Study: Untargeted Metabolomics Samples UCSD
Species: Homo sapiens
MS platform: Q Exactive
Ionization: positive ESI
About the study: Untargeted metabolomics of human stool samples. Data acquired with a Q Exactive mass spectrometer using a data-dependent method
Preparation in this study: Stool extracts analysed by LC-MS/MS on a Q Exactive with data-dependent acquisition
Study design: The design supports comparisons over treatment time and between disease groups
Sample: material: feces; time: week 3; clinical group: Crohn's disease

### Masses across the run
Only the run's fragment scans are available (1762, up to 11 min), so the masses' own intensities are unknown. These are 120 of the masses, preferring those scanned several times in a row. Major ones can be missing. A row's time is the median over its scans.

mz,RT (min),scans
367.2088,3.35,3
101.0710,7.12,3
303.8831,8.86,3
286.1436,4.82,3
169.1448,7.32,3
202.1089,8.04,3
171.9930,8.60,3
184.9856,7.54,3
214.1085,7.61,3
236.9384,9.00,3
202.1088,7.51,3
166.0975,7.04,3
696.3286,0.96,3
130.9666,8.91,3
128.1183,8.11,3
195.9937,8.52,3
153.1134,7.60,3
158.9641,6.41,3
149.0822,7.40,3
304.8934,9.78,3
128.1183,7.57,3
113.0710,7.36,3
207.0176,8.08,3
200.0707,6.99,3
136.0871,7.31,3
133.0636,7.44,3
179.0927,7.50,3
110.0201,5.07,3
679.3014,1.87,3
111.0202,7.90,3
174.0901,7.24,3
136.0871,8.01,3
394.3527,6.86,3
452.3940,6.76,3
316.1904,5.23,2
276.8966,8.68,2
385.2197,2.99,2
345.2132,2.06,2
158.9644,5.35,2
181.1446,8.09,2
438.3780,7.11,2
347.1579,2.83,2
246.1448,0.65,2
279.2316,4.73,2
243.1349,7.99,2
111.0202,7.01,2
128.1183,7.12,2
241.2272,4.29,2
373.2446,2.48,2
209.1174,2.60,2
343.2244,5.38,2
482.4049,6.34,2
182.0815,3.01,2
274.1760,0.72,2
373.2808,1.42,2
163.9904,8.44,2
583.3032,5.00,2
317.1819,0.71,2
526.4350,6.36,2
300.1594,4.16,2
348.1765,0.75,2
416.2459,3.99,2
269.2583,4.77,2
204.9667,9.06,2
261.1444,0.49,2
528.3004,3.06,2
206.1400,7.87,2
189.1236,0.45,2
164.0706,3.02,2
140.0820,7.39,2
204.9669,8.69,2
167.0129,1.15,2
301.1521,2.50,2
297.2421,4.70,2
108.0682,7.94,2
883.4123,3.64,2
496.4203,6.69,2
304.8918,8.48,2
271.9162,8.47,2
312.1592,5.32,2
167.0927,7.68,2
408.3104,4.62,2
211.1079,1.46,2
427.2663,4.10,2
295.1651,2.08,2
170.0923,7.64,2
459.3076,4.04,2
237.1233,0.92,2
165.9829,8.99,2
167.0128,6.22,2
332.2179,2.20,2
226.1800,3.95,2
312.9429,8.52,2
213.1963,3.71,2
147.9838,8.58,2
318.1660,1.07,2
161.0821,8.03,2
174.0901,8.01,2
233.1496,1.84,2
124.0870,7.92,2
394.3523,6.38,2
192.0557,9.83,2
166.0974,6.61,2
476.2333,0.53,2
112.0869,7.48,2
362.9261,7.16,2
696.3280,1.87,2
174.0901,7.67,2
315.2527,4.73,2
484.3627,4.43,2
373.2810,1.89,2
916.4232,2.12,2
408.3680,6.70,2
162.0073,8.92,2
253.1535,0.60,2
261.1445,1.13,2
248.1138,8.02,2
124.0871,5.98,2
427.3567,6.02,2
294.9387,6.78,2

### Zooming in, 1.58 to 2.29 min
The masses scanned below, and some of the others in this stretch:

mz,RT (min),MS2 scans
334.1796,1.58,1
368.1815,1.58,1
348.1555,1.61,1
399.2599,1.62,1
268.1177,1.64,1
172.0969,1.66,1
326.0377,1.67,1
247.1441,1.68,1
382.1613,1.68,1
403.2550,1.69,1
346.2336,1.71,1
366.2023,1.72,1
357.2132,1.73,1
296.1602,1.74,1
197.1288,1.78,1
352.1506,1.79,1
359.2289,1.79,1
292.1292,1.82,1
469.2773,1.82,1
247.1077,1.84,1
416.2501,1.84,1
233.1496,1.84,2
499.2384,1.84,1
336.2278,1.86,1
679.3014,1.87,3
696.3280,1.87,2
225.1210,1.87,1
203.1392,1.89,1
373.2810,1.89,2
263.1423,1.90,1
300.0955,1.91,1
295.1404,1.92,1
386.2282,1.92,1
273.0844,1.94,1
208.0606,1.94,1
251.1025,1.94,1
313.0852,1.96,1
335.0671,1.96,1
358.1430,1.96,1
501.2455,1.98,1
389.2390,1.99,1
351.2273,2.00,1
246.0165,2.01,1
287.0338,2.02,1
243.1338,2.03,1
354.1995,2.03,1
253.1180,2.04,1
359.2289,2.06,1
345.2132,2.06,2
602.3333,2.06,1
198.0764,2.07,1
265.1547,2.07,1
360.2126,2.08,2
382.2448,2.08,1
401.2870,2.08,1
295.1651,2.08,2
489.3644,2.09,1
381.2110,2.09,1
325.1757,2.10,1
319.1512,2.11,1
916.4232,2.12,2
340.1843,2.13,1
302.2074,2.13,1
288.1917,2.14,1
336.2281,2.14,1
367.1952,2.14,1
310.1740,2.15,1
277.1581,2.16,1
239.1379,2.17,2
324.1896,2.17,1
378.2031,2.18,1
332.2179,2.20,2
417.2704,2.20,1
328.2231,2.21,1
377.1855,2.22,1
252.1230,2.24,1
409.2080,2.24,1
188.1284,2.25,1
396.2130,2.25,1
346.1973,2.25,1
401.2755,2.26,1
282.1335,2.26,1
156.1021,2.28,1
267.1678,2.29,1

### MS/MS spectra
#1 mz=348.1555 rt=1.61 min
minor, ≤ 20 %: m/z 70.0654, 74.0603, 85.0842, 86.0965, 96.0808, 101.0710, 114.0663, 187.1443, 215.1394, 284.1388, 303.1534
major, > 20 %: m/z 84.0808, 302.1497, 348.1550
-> Best ion formula, uncertain: C17H22N3O5+. This ion alone may not settle the call. Estimated probability 0.72.
Annotated peaks:
- 84.0808 C5H10N+
- 86.0965 C5H12N+
- 96.0808 C6H10N+
- 101.0710 C4H9N2O+
- 114.0663 C4H8N3O+
- 284.1388 C16H18N3O2+ (CH2O2 + H2O lost)
- 302.1497 C16H20N3O3+ (CH2O2 lost)
- 348.1550 C17H22N3O5+ precursor

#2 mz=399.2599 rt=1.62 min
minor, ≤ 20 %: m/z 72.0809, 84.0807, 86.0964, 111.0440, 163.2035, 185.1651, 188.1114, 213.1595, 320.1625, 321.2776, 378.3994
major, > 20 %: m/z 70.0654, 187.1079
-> C19H35N4O5+; most likely C19H34N4O5 as [M+H]+. No structure assigned. Estimated probability 0.99.
Annotated peaks:
- 70.0654 C4H8N+
- 72.0809 C4H10N+
- 86.0964 C5H12N+
- 111.0440 C6H7O2+
- 185.1651 C10H21N2O+
- 187.1079 C8H15N2O3+
- 213.1595 C11H21N2O2+
Ranked candidates for C19H34N4O5 [M+H]+:
- CC(C)CC(N)C(=O)NC(C(=O)N1CCCC1C(=O)NC(C)C(=O)O)C(C)C (in silico), p=6%
- CCC(C)C(N)C(=O)NC(C(=O)N1CCCC1C(=O)NC(C)C(=O)O)C(C)C (in silico), p=4%
- CCC(C)C(NC(=O)C(N)C(C)C)C(=O)N1CCCC1C(=O)NC(C)C(=O)O (in silico), p=4%
- something else, p=86%

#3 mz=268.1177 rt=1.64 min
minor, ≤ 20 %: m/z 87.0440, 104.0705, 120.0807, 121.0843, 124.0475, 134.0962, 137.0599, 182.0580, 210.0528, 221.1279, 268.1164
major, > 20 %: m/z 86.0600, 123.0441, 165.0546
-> C13H18NO5+; most likely C13H17NO5 as [M+H]+. No structure assigned. Estimated probability 0.97. Likely class: Carboxylic acids and derivatives.
Annotated peaks:
- 86.0600 C4H8NO+
- 87.0440 C4H7O2+
- 104.0705 C4H10NO2+
- 120.0807 C8H10N+
- 123.0441 C7H7O2+
- 165.0546 C9H9O3+
- 182.0580 C9H10O4+•
- 210.0528 C10H10O5+•
- 268.1164 C13H18NO5+ precursor
Ranked candidates for C13H17NO5 [M+H]+:
- O=C(O)CCCNC(=O)CCc1ccc(O)c(O)c1 (in silico), p=22%
- something else, p=78%

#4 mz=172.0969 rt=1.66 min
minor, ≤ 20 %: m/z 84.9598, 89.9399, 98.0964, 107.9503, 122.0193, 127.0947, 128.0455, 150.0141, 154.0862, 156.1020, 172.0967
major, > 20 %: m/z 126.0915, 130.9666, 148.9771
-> C8H14NO3+; most likely C8H13NO3 as [M+H]+. No structure assigned. Estimated probability 0.94.
Annotated peaks:
- 98.0964 C6H12N+ (C2H2O3 lost)
- 126.0915 C7H12NO+ (CH2O2 lost)
- 154.0862 C8H12NO2+ (H2O lost)
- 172.0967 C8H14NO3+ precursor

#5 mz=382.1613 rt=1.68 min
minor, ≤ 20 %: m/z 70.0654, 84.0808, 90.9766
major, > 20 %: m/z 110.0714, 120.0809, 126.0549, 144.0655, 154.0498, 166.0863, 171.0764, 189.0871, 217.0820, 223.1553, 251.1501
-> C17H24N3O7+; most likely C17H23N3O7 as [M+H]+. No structure assigned. Estimated probability 0.93.
Annotated peaks:
- 70.0654 C4H8N+
- 84.0808 C5H10N+
- 110.0714 C5H8N3+
- 120.0809 C8H10N+
- 126.0549 C6H8NO2+
- 144.0655 C6H10NO3+
- 154.0498 C7H8NO3+
- 166.0863 C9H12NO2+
- 171.0764 C7H11N2O3+
- 189.0871 C7H13N2O4+
- 217.0820 C8H13N2O5+
Ranked candidates for C17H23N3O7 [M+H]+:
- Asp-Thr-Phe, CC(O)C(NC(=O)C(N)CC(=O)O)C(=O)NC(Cc1ccccc1)C(=O)O, p=9%
- Ser-Glu-Phe, NC(CO)C(=O)NC(CCC(=O)O)C(=O)NC(Cc1ccccc1)C(=O)O, p=7%
- Glu-Ser-Phe, NC(CCC(=O)O)C(=O)NC(CO)C(=O)NC(Cc1ccccc1)C(=O)O, p=4%
- something else, p=80%

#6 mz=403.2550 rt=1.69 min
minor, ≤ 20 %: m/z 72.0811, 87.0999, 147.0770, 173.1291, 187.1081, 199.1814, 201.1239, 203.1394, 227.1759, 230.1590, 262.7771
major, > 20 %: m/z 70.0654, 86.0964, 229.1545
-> Best ion formula, uncertain: C18H35N4O6+. Estimated probability 0.53.
Annotated peaks:
- 70.0654 C4H8N+
- 72.0811 C4H10N+
- 86.0964 C5H12N+
- 147.0770 C5H11N2O3+
- 173.1291 C8H17N2O2+
- 187.1081 C8H15N2O3+
- 199.1814 C11H23N2O+
- 201.1239 C9H17N2O3+
- 203.1394 C9H19N2O3+
- 227.1759 C12H23N2O2+
- 229.1545 C11H21N2O3+

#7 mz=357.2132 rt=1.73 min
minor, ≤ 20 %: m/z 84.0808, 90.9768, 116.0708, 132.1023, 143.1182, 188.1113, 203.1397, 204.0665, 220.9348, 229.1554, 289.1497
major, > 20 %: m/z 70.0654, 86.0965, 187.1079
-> C16H29N4O5+; most likely C16H28N4O5 as [M+H]+. No structure assigned. Estimated probability 0.98.
Annotated peaks:
- 70.0654 C4H8N+
- 84.0808 C5H10N+
- 86.0965 C5H12N+
- 116.0708 C5H10NO2+
- 132.1023 C6H14NO2+
- 143.1182 C7H15N2O+
- 187.1079 C8H15N2O3+
- 203.1397 C9H19N2O3+
- 229.1554 C11H21N2O3+
- 289.1497 C11H21N4O5+ (C5H8 lost)

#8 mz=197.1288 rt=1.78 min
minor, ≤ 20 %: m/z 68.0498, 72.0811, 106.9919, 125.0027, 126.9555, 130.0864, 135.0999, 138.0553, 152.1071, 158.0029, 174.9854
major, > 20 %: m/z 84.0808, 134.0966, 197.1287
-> Composition C10H17N2O2+; not identified further. Estimated probability 1.00. Likely class: Carboxylic acids and derivatives. Possibly formed in the source.
Annotated peaks:
- 84.0808 C5H10N+
- 130.0864 C6H12NO2+ (C4H5N lost)
- 134.0966 C9H12N+ (CH5NO2 lost)
- 197.1287 C10H17N2O2+ precursor

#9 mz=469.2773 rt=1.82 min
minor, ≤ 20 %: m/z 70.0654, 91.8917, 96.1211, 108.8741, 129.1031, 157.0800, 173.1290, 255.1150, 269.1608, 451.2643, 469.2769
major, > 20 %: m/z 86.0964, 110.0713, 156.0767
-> C21H37N6O6+; most likely C21H36N6O6 as [M+H]+. No structure assigned. Estimated probability 0.98.
Annotated peaks:
- 70.0654 C4H8N+
- 86.0964 C5H12N+
- 110.0713 C5H8N3+
- 129.1031 C6H13N2O+
- 156.0767 C6H10N3O2+
- 173.1290 C8H17N2O2+
- 269.1608 C12H21N4O3+
- 469.2769 C21H37N6O6+ precursor

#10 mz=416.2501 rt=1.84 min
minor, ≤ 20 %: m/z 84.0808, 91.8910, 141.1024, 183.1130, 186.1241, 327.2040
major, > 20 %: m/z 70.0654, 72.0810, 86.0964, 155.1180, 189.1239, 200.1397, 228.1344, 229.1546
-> C18H34N5O6+; most likely C18H33N5O6 as [M+H]+. No structure assigned. Estimated probability 0.98.
Annotated peaks:
- 70.0654 C4H8N+
- 72.0810 C4H10N+
- 84.0808 C5H10N+
- 86.0964 C5H12N+
- 141.1024 C7H13N2O+
- 155.1180 C8H15N2O+
- 183.1130 C9H15N2O2+
- 186.1241 C8H16N3O2+
- 189.1239 C8H17N2O3+
- 200.1397 C9H18N3O2+
- 228.1344 C10H18N3O3+
- 229.1546 C11H21N2O3+

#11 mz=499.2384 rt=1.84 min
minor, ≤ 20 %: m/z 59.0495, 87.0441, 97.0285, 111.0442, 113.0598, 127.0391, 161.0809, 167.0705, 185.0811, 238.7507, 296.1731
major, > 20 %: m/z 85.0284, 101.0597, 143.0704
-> C21H39O13+; most likely C21H38O13 as [M+H]+. No structure assigned. Estimated probability 0.85.
Annotated peaks:
- 59.0495 C3H7O+
- 85.0284 C4H5O2+
- 87.0441 C4H7O2+
- 97.0285 C5H5O2+
- 101.0597 C5H9O2+
- 111.0442 C6H7O2+
- 113.0598 C6H9O2+
- 127.0391 C6H7O3+
- 143.0704 C7H11O3+
- 161.0809 C7H13O4+
- 167.0705 C9H11O3+
- 185.0811 C9H13O4+

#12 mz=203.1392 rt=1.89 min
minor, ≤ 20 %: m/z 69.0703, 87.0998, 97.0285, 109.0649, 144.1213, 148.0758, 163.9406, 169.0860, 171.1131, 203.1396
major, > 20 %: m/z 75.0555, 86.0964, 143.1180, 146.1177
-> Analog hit: Gly-Leu | CC(C)CC(NC(=O)CN)C(=O)O | [M+H]+ | delta +14.0157 | +CH2. Ion C9H19N2O3+, neutral C9H18N2O3. The scaffold is a hypothesis.
Annotated peaks:
- 75.0555 C2H7N2O+
- 86.0964 C5H12N+
- 109.0649 C7H9O+
- 143.1180 C7H15N2O+ (C2H4O2 lost)
- 146.1177 C7H16NO2+ (C2H3NO lost)
- 171.1131 C8H15N2O2+ (CH4O lost)
- 203.1396 C9H19N2O3+ precursor

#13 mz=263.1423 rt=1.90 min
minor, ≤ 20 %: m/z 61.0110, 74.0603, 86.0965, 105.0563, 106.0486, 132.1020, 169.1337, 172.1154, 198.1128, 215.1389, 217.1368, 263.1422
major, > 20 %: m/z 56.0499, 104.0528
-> C11H23N2O3S+; most likely C11H22N2O3S as [M+H]+. No structure assigned. Estimated probability 1.00.
Annotated peaks:
- 56.0499 C3H6N+
- 61.0110 C2H5S+
- 74.0603 C3H8NO+
- 86.0965 C5H12N+
- 104.0528 C4H10NS+
- 132.1020 C6H14NO2+
- 215.1389 C10H19N2O3+ (CH4S lost)
- 263.1422 C11H23N2O3S+ precursor
Ranked candidates for C11H22N2O3S [M+H]+:
- methionylisoleucine, CCC(C)C(NC(=O)C(N)CCSC)C(=O)O, p=42%
- Met-Leu, CSCCC(N)C(=O)NC(CC(C)C)C(=O)O, p=17%
- something else, p=41%

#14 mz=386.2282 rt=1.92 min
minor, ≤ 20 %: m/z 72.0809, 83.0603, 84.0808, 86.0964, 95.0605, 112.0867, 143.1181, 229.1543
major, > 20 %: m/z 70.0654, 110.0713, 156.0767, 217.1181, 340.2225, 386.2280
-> Best ion formula, uncertain: C18H32N3O6+. Estimated probability 0.74.
Annotated peaks:
- 70.0654 C4H8N+
- 72.0809 C4H10N+
- 83.0603 C4H7N2+
- 84.0808 C5H10N+
- 86.0964 C5H12N+
- 95.0605 C5H7N2+
- 110.0713 C5H8N3+
- 112.0867 C5H10N3+
- 143.1181 C7H15N2O+
- 156.0767 C6H10N3O2+
- 217.1181 C9H17N2O4+
- 229.1543 C11H21N2O3+
- 340.2225 C17H30N3O4+ (CH2O2 lost)
- 386.2280 C18H32N3O6+ precursor

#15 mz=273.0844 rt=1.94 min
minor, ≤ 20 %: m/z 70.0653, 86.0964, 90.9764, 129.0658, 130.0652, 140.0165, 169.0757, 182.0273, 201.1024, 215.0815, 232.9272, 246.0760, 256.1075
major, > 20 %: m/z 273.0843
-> Composition C12H14N2NaO4+; not identified further. This ion alone may not settle the call. Estimated probability 0.97.
Annotated peaks:
- 70.0653 C4H8N+
- 129.0658 C5H9N2O2+
- 130.0652 C9H8N+
- 169.0757 C11H9N2+
- 215.0815 C12H11N2O2+
- 273.0843 C12H14N2NaO4+ precursor

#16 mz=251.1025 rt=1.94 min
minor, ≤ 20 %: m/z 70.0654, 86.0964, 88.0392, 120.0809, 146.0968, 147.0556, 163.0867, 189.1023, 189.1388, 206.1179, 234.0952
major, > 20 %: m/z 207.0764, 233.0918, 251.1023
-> Composition C12H15N2O4+; not identified further. Estimated probability 0.99.
Annotated peaks:
- 70.0654 C4H8N+
- 88.0392 C3H6NO2+
- 120.0809 C8H10N+
- 146.0968 C10H12N+
- 147.0556 C8H7N2O+
- 163.0867 C9H11N2O+ (C3H4O3 lost)
- 189.1023 C11H13N2O+ (CH2O3 lost)
- 207.0764 C10H11N2O3+ (C2H4O lost)
- 233.0918 C12H13N2O3+ (H2O lost)
- 251.1023 C12H15N2O4+ precursor

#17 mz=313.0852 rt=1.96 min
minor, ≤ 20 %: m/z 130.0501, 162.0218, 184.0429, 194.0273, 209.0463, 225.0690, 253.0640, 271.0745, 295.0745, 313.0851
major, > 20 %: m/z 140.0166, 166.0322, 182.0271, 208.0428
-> Likely Acetaminophen mercapturate, CC(=O)Nc1ccc(O)c(SCC(NC(C)=O)C(=O)O)c1 (C13H16N2O5S, [M+H]+). Estimated probability 0.75. Likely class: Carboxylic acids and derivatives.
Annotated peaks:
- 130.0501 C5H8NO3+
- 140.0166 C6H6NOS+
- 162.0218 C5H8NO3S+
- 166.0322 C8H8NOS+
- 182.0271 C8H8NO2S+
- 184.0429 C8H10NO2S+
- 194.0273 C9H8NO2S+
- 208.0428 C10H10NO2S+
- 225.0690 C10H13N2O2S+ (C3H4O3 lost)
- 253.0640 C11H13N2O3S+ (C2H4O2 lost)
- 271.0745 C11H15N2O4S+ (C2H2O lost)
- 295.0745 C13H15N2O4S+ (H2O lost)
- 313.0851 C13H17N2O5S+ precursor
Ranked candidates for C13H16N2O5S [M+H]+:
- Acetaminophen mercapturate, CC(=O)Nc1ccc(O)c(SCC(NC(C)=O)C(=O)O)c1, p=75%
- something else, p=25%

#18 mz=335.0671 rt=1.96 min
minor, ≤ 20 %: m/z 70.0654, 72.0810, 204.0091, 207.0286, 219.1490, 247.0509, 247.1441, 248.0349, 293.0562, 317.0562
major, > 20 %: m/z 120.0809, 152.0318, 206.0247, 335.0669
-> Appears at about the same time as scan 17, and the two masses fit one molecule, C13H16N2O5S, as [M+H]+ there and [M+Na]+ here. So this ion is probably C13H16N2NaO5S+.
Annotated peaks:
- 70.0654 C4H8N+
- 72.0810 C4H10N+
- 120.0809 C8H10N+
- 152.0318 C5H7NNaO3+
- 204.0091 C8H7NNaO2S+
- 206.0247 C8H9NNaO2S+
- 247.0509 C10H12N2NaO2S+ (C3H4O3 lost)
- 248.0349 C10H11NNaO3S+ (C3H5NO2 lost)
- 293.0562 C11H14N2NaO4S+ (C2H2O lost)
- 317.0562 C13H14N2NaO4S+ (H2O lost)
- 335.0669 C13H16N2NaO5S+ precursor
Ranked candidates for C13H16N2O5S [M+Na]+:
- Acetaminophen mercapturate, CC(=O)Nc1ccc(O)c(SCC(NC(C)=O)C(=O)O)c1, p=48%
- something else, p=52%

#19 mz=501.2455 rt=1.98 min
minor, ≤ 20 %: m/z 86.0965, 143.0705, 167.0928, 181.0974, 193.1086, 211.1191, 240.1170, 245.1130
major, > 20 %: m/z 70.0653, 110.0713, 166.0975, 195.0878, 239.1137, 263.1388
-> C24H33N6O6+; most likely C24H32N6O6 as [M+H]+. No structure assigned. Estimated probability 0.98. Likely class: Polypeptides.
Annotated peaks:
- 70.0653 C4H8N+
- 86.0965 C5H12N+
- 110.0713 C5H8N3+
- 143.0705 C7H11O3+
- 166.0975 C8H12N3O+
- 167.0928 C7H11N4O+
- 181.0974 C9H13N2O2+
- 193.1086 C9H13N4O+
- 195.0878 C8H11N4O2+
- 211.1191 C9H15N4O2+
- 239.1137 C10H15N4O3+
- 245.1130 C10H17N2O5+
- 263.1388 C14H19N2O3+
Ranked candidates for C24H32N6O6 [M+H]+:
- CC(O)C(NC(=O)C(N)Cc1cnc[nH]1)C(=O)N1CCCC1C(=O)NC(Cc1ccccc1)C(=O)O (in silico), p=21%
- something else, p=79%

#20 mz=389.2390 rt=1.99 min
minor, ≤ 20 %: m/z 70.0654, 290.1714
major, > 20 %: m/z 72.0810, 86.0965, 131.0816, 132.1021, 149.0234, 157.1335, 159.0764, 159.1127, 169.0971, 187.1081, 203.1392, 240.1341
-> C17H33N4O6+; most likely C17H32N4O6 as [M+H]+. No structure assigned. Estimated probability 0.96. Likely class: Polypeptides.
Annotated peaks:
- 70.0654 C4H8N+
- 72.0810 C4H10N+
- 86.0965 C5H12N+
- 131.0816 C5H11N2O2+
- 132.1021 C6H14NO2+
- 149.0234 C8H5O3+
- 157.1335 C8H17N2O+
- 159.0764 C6H11N2O3+
- 159.1127 C7H15N2O2+
- 169.0971 C8H13N2O2+
- 187.1081 C8H15N2O3+
- 203.1392 C9H19N2O3+
- 240.1341 C11H18N3O3+
- 290.1714 C12H24N3O5+ (C5H9NO lost)

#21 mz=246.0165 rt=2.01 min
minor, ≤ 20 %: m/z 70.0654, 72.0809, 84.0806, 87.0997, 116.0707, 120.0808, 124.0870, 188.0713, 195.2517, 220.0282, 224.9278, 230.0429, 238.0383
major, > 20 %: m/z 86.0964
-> Low-mass fragments fit 70.0654 C4H8N+. No confident formula. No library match.

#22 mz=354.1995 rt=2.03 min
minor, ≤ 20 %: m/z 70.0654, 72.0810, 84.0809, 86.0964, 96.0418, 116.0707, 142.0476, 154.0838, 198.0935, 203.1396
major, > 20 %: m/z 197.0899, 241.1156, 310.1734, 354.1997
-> C15H29N3NaO5+; most likely C15H29N3O5 as [M+Na]+. No structure assigned. Estimated probability 0.90.
Annotated peaks:
- 70.0654 C4H8N+
- 72.0810 C4H10N+
- 84.0809 C5H10N+
- 86.0964 C5H12N+
- 96.0418 C3H7NNaO+
- 116.0707 C5H10NO2+
- 142.0476 C4H9NNaO3+
- 154.0838 C6H13NNaO2+
- 197.0899 C7H14N2NaO3+
- 203.1396 C9H19N2O3+
- 241.1156 C9H18N2NaO4+
- 310.1734 C13H25N3NaO4+ (C2H4O lost)
- 354.1997 C15H29N3NaO5+ precursor
Ranked candidates for C15H29N3O5 [M+Na]+:
- Thr-Val-Leu, CC(C)CC(NC(=O)C(NC(=O)C(N)C(C)O)C(C)C)C(=O)O, p=7%
- Thr-Val-Ile, CCC(C)C(NC(=O)C(NC(=O)C(N)C(C)O)C(C)C)C(=O)O, p=4%
- something else, p=89%

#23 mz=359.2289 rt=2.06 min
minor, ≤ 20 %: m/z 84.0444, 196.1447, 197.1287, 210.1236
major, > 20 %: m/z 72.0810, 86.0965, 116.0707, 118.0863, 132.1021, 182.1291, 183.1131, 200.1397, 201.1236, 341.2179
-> [M+H]+ of C16H30N4O5; a weak lead is Gln-Val-Leu, CC(C)CC(NC(=O)C(NC(=O)C(N)CCC(N)=O)C(C)C)C(=O)O or something close to it. Estimated probability 0.52.
Annotated peaks:
- 72.0810 C4H10N+
- 84.0444 C4H6NO+
- 86.0965 C5H12N+
- 116.0707 C5H10NO2+
- 118.0863 C5H12NO2+
- 132.1021 C6H14NO2+
- 182.1291 C9H16N3O+
- 183.1131 C9H15N2O2+
- 196.1447 C10H18N3O+
- 197.1287 C10H17N2O2+
- 200.1397 C9H18N3O2+
- 201.1236 C9H17N2O3+
- 210.1236 C10H16N3O2+
- 341.2179 C16H29N4O4+ (H2O lost)
Ranked candidates for C16H30N4O5 [M+H]+:
- Gln-Val-Leu, CC(C)CC(NC(=O)C(NC(=O)C(N)CCC(N)=O)C(C)C)C(=O)O, p=33%
- Gln-Val-Ile, CCC(C)C(NC(=O)C(NC(=O)C(N)CCC(N)=O)C(C)C)C(=O)O, p=12%
- something else, p=55%

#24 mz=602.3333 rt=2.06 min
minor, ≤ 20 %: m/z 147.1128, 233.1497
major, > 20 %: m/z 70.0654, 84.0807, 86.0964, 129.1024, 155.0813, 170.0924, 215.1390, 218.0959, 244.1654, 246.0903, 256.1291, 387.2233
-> C26H48N7O7S+; most likely C26H47N7O7S as [M+H]+. No structure assigned. Estimated probability 0.93.
Annotated peaks:
- 70.0654 C4H8N+
- 84.0807 C5H10N+
- 86.0964 C5H12N+
- 129.1024 C6H13N2O+
- 147.1128 C6H15N2O2+
- 155.0813 C7H11N2O2+
- 170.0924 C7H12N3O2+
- 215.1390 C10H19N2O3+
- 233.1497 C10H21N2O4+
- 244.1654 C11H22N3O3+
- 246.0903 C9H16N3O3S+
- 256.1291 C11H18N3O4+
- 387.2233 C17H31N4O6+

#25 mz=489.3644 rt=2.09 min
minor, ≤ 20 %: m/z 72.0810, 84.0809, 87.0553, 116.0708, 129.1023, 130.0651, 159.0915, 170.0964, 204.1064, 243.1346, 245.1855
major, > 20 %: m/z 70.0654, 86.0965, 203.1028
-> Composition C24H49N4O6+; not identified further. This scan alone may not settle the call. Estimated probability 0.96.
Annotated peaks:
- 70.0654 C4H8N+
- 72.0810 C4H10N+
- 84.0809 C5H10N+
- 86.0965 C5H12N+
- 87.0553 C3H7N2O+
- 116.0708 C5H10NO2+
- 129.1023 C6H13N2O+
- 130.0651 C9H8N+
- 159.0915 C10H11N2+
- 170.0964 C12H12N+
- 203.1028 C8H15N2O4+
- 243.1346 C11H19N2O4+
- 245.1855 C12H25N2O3+
Ranked candidates for C12H24N2O3 [2M+H]+:
- H-Leu-Ile-OH, CCC(C)C(NC(=O)C(N)CC(C)C)C(=O)O, p=24%
- Leucylleucine, CC(C)CC(N)C(=O)NC(CC(C)C)C(=O)O, p=12%
- Isoleucylisoleucine, CCC(C)C(N)C(=O)NC(C(=O)O)C(C)CC, p=10%
- H-Ile-Leu-OH, CCC(C)C(N)C(=O)NC(CC(C)C)C(=O)O, p=8%
- something else, p=46%

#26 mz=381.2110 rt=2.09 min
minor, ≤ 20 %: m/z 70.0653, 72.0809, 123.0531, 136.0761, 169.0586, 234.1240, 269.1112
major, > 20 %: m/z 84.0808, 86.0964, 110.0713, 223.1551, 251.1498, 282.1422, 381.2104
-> Comes out with scan 23, and the two masses fit one molecule, C16H30N4O5, as [M+H]+ there and [M+Na]+ here. So this ion is probably C16H30N4NaO5+.
Annotated peaks:
- 70.0653 C4H8N+
- 72.0809 C4H10N+
- 84.0808 C5H10N+
- 86.0964 C5H12N+
- 110.0713 C5H8N3+
- 123.0531 C4H8N2NaO+
- 136.0761 C8H10NO+
- 169.0586 C5H10N2NaO3+
- 251.1498 C12H19N4O2+
- 269.1112 C10H18N2NaO5+
- 282.1422 C11H21N3NaO4+ (C5H9NO lost)
- 381.2104 C16H30N4NaO5+ precursor
Ranked candidates for C16H30N4O5 [M+Na]+:
- Ile-Gln-Val, CCC(C)C(N)C(=O)NC(CCC(N)=O)C(=O)NC(C(=O)O)C(C)C, p=14%
- Leu-Gln-Val, CC(C)CC(N)C(=O)NC(CCC(N)=O)C(=O)NC(C(=O)O)C(C)C, p=3%
- something else, p=83%

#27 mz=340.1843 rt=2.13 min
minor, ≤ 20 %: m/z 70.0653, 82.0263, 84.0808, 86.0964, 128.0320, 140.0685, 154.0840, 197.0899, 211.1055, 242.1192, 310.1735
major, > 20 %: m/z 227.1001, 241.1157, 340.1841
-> C14H27N3NaO5+; most likely C14H27N3O5 as [M+Na]+. No structure assigned. Estimated probability 0.98.
Annotated peaks:
- 70.0653 C4H8N+
- 82.0263 C2H5NNaO+
- 84.0808 C5H10N+
- 86.0964 C5H12N+
- 128.0320 C3H7NNaO3+
- 140.0685 C5H11NNaO2+
- 154.0840 C6H13NNaO2+
- 197.0899 C7H14N2NaO3+
- 211.1055 C8H16N2NaO3+
- 227.1001 C8H16N2NaO4+
- 241.1157 C9H18N2NaO4+ (C5H9NO lost)
- 310.1735 C13H25N3NaO4+ (CH2O lost)
- 340.1841 C14H27N3NaO5+ precursor

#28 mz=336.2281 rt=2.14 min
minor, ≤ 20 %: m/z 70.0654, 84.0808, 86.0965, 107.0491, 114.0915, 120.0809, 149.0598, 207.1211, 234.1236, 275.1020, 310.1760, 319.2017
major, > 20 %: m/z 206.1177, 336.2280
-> C18H30N3O3+; most likely C18H29N3O3 as [M+H]+. No structure assigned. Estimated probability 0.91.
Annotated peaks:
- 70.0654 C4H8N+
- 84.0808 C5H10N+
- 86.0965 C5H12N+
- 107.0491 C7H7O+
- 114.0915 C6H12NO+
- 120.0809 C8H10N+
- 149.0598 C9H9O2+
- 206.1177 C12H16NO2+
- 234.1236 C12H16N3O2+
- 319.2017 C18H27N2O3+ (NH3 lost)
- 336.2280 C18H30N3O3+ precursor
Ranked candidates for C18H29N3O3 [M+H]+:
- CC(=O)NCCCCNCCCNC(=O)CCc1ccc(O)cc1 (in silico), p=20%
- something else, p=80%

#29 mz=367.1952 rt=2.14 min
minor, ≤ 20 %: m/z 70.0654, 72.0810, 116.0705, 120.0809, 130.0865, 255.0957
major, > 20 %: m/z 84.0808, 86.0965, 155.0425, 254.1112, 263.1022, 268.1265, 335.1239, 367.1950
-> C15H28N4NaO5+; most likely C15H28N4O5 as [M+Na]+. No structure assigned. Estimated probability 0.93.
Annotated peaks:
- 70.0654 C4H8N+
- 72.0810 C4H10N+
- 84.0808 C5H10N+
- 86.0965 C5H12N+
- 116.0705 C5H10NO2+
- 120.0809 C8H10N+
- 130.0865 C6H12NO2+
- 155.0425 C4H8N2NaO3+
- 254.1112 C9H17N3NaO4+
- 255.0957 C9H16N2NaO5+
- 268.1265 C10H19N3NaO4+ (C5H9NO lost)
- 367.1950 C15H28N4NaO5+ precursor

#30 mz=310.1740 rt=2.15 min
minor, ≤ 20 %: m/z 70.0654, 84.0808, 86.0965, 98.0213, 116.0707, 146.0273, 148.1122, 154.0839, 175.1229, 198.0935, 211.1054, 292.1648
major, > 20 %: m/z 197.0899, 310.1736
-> C13H25N3NaO4+; most likely C13H25N3O4 as [M+Na]+. No structure assigned. Estimated probability 0.95.
Annotated peaks:
- 70.0654 C4H8N+
- 84.0808 C5H10N+
- 86.0965 C5H12N+
- 98.0213 C2H5NNaO2+
- 154.0839 C6H13NNaO2+
- 175.1229 C11H15N2+
- 197.0899 C7H14N2NaO3+
- 211.1054 C8H16N2NaO3+ (C5H9NO lost)
- 310.1736 C13H25N3NaO4+ precursor

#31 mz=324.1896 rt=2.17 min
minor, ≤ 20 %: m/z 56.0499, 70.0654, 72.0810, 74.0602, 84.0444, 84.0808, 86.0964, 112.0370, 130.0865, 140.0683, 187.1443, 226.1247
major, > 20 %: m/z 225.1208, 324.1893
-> C14H27N3NaO4+; most likely C14H27N3O4 as [M+Na]+. No structure assigned. Estimated probability 0.93.
Annotated peaks:
- 56.0499 C3H6N+
- 70.0654 C4H8N+
- 72.0810 C4H10N+
- 74.0602 C3H8NO+
- 84.0444 C4H6NO+
- 84.0808 C5H10N+
- 86.0964 C5H12N+
- 112.0370 C3H7NNaO2+
- 130.0865 C6H12NO2+
- 140.0683 C5H11NNaO2+
- 187.1443 C9H19N2O2+
- 225.1208 C9H18N2NaO3+ (C5H9NO lost)
- 324.1893 C14H27N3NaO4+ precursor
Ranked candidates for C14H27N3O4 [M+Na]+:
- Leu-Ala-Val, CC(C)CC(N)C(=O)NC(C)C(=O)NC(C(=O)O)C(C)C, p=8%
- Ile-Ala-Val, CCC(C)C(N)C(=O)NC(C)C(=O)NC(C(=O)O)C(C)C, p=7%
- Ala-Leu-Val, CC(C)CC(NC(=O)C(C)N)C(=O)NC(C(=O)O)C(C)C, p=6%
- Ala-Ile-Val, CCC(C)C(NC(=O)C(C)N)C(=O)NC(C(=O)O)C(C)C, p=5%
- something else, p=74%

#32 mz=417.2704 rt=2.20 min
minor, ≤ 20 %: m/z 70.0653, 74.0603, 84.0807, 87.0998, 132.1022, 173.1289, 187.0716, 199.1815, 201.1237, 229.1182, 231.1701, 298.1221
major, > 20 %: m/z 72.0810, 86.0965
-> C19H37N4O6+; most likely C19H36N4O6 as [M+H]+. No structure assigned. Estimated probability 0.73.
Annotated peaks:
- 70.0653 C4H8N+
- 72.0810 C4H10N+
- 74.0603 C3H8NO+
- 84.0807 C5H10N+
- 86.0965 C5H12N+
- 132.1022 C6H14NO2+
- 173.1289 C8H17N2O2+
- 187.0716 C7H11N2O4+
- 199.1815 C11H23N2O+
- 201.1237 C9H17N2O3+
- 229.1182 C10H17N2O4+
- 231.1701 C11H23N2O3+

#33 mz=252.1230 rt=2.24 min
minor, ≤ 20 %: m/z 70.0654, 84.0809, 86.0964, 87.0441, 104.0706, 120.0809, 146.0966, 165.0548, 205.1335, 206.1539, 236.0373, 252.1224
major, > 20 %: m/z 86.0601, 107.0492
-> C13H18NO4+; most likely C13H17NO4 as [M+H]+. No structure assigned. Estimated probability 0.93.
Annotated peaks:
- 84.0809 C5H10N+
- 86.0601 C4H8NO+
- 86.0964 C5H12N+
- 87.0441 C4H7O2+
- 104.0706 C4H10NO2+
- 107.0492 C7H7O+
- 120.0809 C8H10N+
- 146.0966 C10H12N+
- 252.1224 C13H18NO4+ precursor
Ranked candidates for C13H17NO4 [M+H]+:
- O=C(O)CCCNC(=O)CCc1ccc(O)cc1 (in silico), p=21%
- something else, p=79%

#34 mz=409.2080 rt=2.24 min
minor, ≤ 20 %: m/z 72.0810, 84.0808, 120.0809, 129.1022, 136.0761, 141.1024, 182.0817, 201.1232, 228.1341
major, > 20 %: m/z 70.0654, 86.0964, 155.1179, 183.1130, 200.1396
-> [M+H]+ of C19H28N4O6; a weak lead is Asn-Ile-Tyr, CCC(C)C(NC(=O)C(N)CC(N)=O)C(=O)NC(Cc1ccc(O)cc1)C(=O)O or something close to it. Estimated probability 0.52. Likely class: Polypeptides.
Annotated peaks:
- 70.0654 C4H8N+
- 72.0810 C4H10N+
- 84.0808 C5H10N+
- 86.0964 C5H12N+
- 120.0809 C8H10N+
- 129.1022 C6H13N2O+
- 136.0761 C8H10NO+
- 141.1024 C7H13N2O+
- 155.1179 C8H15N2O+
- 182.0817 C9H12NO3+
- 183.1130 C9H15N2O2+
- 200.1396 C9H18N3O2+
- 201.1232 C9H17N2O3+
- 228.1341 C10H18N3O3+
Ranked candidates for C19H28N4O6 [M+H]+:
- Asn-Ile-Tyr, CCC(C)C(NC(=O)C(N)CC(N)=O)C(=O)NC(Cc1ccc(O)cc1)C(=O)O, p=18%
- Asn-Leu-Tyr, CC(C)CC(NC(=O)C(N)CC(N)=O)C(=O)NC(Cc1ccc(O)cc1)C(=O)O, p=4%
- Ile-Asn-Tyr, CCC(C)C(N)C(=O)NC(CC(N)=O)C(=O)NC(Cc1ccc(O)cc1)C(=O)O, p=4%
- something else, p=74%

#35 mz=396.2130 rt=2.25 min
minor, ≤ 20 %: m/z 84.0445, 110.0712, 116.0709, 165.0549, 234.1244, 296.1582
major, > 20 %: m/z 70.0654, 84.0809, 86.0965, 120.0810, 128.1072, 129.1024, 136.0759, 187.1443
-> C19H30N3O6+; most likely C19H29N3O6 as [M+H]+. No structure assigned. Estimated probability 0.73.
Annotated peaks:
- 70.0654 C4H8N+
- 84.0445 C4H6NO+
- 84.0809 C5H10N+
- 86.0965 C5H12N+
- 110.0712 C5H8N3+
- 116.0709 C5H10NO2+
- 120.0810 C8H10N+
- 128.1072 C7H14NO+
- 129.1024 C6H13N2O+
- 136.0759 C8H10NO+
- 165.0549 C9H9O3+
- 187.1443 C9H19N2O2+
- 234.1244 C12H16N3O2+

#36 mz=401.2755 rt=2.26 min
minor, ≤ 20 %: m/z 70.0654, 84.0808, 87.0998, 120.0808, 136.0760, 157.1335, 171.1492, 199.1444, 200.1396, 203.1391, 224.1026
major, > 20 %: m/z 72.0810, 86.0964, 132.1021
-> C19H37N4O5+; most likely C19H36N4O5 as [M+H]+. No structure assigned. Estimated probability 0.94.
Annotated peaks:
- 70.0654 C4H8N+
- 72.0810 C4H10N+
- 84.0808 C5H10N+
- 86.0964 C5H12N+
- 120.0808 C8H10N+
- 132.1021 C6H14NO2+
- 136.0760 C8H10NO+
- 157.1335 C8H17N2O+
- 171.1492 C9H19N2O+
- 199.1444 C10H19N2O2+
- 200.1396 C9H18N3O2+
- 203.1391 C9H19N2O3+
Ranked candidates for C19H36N4O5 [M+H]+:
- CCC(C)C(NC(=O)C(NC(=O)C(N)C(C)C)C(C)C)C(=O)NC(C)C(=O)O, p=13%
- CCC(C)C(NC(=O)C(C)NC(=O)C(NC(=O)C(N)C(C)C)C(C)C)C(=O)O (in silico), p=6%
- CC(C)CC(NC(=O)C(C)NC(=O)C(NC(=O)C(N)C(C)C)C(C)C)C(=O)O (in silico), p=5%
- something else, p=76%

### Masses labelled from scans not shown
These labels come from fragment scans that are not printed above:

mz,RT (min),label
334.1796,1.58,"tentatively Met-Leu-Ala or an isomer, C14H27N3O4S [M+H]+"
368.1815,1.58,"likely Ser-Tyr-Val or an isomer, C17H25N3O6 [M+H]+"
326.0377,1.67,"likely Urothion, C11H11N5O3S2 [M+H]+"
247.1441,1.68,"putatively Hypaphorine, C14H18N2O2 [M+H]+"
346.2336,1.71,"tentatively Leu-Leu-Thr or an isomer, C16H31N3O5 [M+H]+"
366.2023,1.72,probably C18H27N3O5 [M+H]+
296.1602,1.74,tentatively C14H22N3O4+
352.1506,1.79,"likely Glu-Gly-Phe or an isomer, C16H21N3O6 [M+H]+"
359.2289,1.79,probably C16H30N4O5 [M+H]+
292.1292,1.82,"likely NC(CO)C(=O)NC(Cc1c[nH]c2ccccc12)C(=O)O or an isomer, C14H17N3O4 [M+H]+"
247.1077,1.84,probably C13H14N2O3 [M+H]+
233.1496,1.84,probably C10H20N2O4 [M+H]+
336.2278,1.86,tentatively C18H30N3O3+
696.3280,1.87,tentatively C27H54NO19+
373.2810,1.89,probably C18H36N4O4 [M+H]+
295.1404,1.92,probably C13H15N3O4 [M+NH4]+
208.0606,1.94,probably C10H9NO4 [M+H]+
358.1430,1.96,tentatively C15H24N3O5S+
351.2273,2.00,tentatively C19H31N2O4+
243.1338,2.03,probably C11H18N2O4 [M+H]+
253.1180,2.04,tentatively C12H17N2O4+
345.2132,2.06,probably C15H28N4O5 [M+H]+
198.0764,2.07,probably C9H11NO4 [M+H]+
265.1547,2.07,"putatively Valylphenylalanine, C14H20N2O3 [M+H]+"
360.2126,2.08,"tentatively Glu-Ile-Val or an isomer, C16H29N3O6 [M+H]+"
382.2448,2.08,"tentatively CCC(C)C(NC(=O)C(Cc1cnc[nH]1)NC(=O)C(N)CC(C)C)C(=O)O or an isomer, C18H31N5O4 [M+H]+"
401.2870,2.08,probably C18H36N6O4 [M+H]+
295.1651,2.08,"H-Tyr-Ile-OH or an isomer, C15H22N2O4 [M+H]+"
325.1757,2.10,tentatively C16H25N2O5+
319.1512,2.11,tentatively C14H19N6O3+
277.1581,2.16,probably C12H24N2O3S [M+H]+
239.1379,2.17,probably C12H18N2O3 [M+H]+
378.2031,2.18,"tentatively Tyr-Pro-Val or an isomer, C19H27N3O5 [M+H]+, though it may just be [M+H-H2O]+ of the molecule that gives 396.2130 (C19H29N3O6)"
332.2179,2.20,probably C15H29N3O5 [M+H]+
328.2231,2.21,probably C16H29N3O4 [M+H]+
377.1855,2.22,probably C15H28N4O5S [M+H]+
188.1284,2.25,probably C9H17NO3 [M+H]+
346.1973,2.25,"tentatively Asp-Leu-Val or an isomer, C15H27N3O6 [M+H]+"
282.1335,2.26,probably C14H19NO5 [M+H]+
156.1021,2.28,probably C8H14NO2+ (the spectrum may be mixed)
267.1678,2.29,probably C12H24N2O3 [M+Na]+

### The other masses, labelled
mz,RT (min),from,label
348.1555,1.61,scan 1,tentatively C17H22N3O5+
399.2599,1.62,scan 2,probably C19H34N4O5 [M+H]+
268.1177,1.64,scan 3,probably C13H17NO5 [M+H]+
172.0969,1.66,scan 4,probably C8H13NO3 [M+H]+
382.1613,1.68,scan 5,probably C17H23N3O7 [M+H]+
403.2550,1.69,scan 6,tentatively C18H35N4O6+
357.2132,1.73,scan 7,probably C16H28N4O5 [M+H]+
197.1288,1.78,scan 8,C10H17N2O2+
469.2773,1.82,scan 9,probably C21H36N6O6 [M+H]+
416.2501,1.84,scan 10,probably C18H33N5O6 [M+H]+
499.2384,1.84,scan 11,probably C21H38O13 [M+H]+
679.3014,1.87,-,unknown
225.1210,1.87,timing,probably [M+Na]+ of the molecule that gives 203.1392 (C9H18N2O3)
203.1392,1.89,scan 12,probably C9H18N2O3 [M+H]+
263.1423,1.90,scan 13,probably C11H22N2O3S [M+H]+
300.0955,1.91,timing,probably [M+Na]+ of the molecule that gives 295.1404 (C13H15N3O4)
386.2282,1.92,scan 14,tentatively C18H32N3O6+
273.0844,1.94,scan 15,probably C12H14N2NaO4+
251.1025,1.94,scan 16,C12H15N2O4+
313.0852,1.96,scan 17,"likely Acetaminophen mercapturate, C13H16N2O5S [M+H]+"
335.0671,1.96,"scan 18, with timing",probably [M+Na]+ of the molecule that gives 313.0852 (likely Acetaminophen mercapturate)
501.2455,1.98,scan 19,probably C24H32N6O6 [M+H]+
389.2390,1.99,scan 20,probably C17H32N4O6 [M+H]+
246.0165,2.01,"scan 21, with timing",probably [M+K]+ of the molecule that gives 208.0606 (C10H9NO4)
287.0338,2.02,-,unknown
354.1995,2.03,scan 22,probably C15H29N3O5 [M+Na]+
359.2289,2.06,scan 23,"tentatively Gln-Val-Leu or an isomer, C16H30N4O5 [M+H]+"
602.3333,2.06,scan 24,probably C26H47N7O7S [M+H]+
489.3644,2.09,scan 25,probably C24H49N4O6+
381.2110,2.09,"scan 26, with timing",probably [M+Na]+ of the molecule that gives 359.2289 (tentatively Gln-Val-Leu or an isomer)
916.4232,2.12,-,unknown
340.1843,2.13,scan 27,probably C14H27N3O5 [M+Na]+
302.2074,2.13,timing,probably [M+H]+ of the molecule that gives 324.1896 (C14H27N3O4)
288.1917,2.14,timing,probably [M+H]+ of the molecule that gives 310.1740 (C13H25N3O4)
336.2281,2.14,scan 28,probably C18H29N3O3 [M+H]+
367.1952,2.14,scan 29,probably C15H28N4O5 [M+Na]+
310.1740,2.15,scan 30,probably C13H25N3O4 [M+Na]+
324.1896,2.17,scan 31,probably C14H27N3O4 [M+Na]+
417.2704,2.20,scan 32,probably C19H36N4O6 [M+H]+
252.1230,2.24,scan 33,probably C13H17NO4 [M+H]+
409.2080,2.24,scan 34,"tentatively Asn-Ile-Tyr or an isomer, C19H28N4O6 [M+H]+"
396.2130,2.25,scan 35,probably C19H29N3O6 [M+H]+
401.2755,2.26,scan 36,probably C19H36N4O5 [M+H]+

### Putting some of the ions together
- At 1.89 min, 2 masses probably come from one molecule, C9H18N2O3: 203.1392 [M+H]+ and 225.1210 [M+Na]+.
- At 1.92 min, 2 masses probably come from one molecule, C13H15N3O4: 295.1404 [M+NH4]+ and 300.0955 [M+Na]+.
- At 1.94 min, 2 masses probably come from one molecule, C10H9NO4: 208.0606 [M+H]+ and 246.0165 [M+K]+.
- At 1.96 min, 2 masses probably come from one molecule, likely Acetaminophen mercapturate (C13H16N2O5S): 313.0852 [M+H]+ and 335.0671 [M+Na]+.
- At 2.06 min, 2 masses probably come from one molecule, tentatively Gln-Val-Leu or an isomer (C16H30N4O5): 359.2289 [M+H]+ and 381.2110 [M+Na]+.
- At 2.15 min, 2 masses probably come from one molecule, C13H25N3O4: 310.1740 [M+Na]+ and 288.1917 [M+H]+.
- At 2.17 min, 2 masses probably come from one molecule, C14H27N3O4: 324.1896 [M+Na]+ and 302.2074 [M+H]+.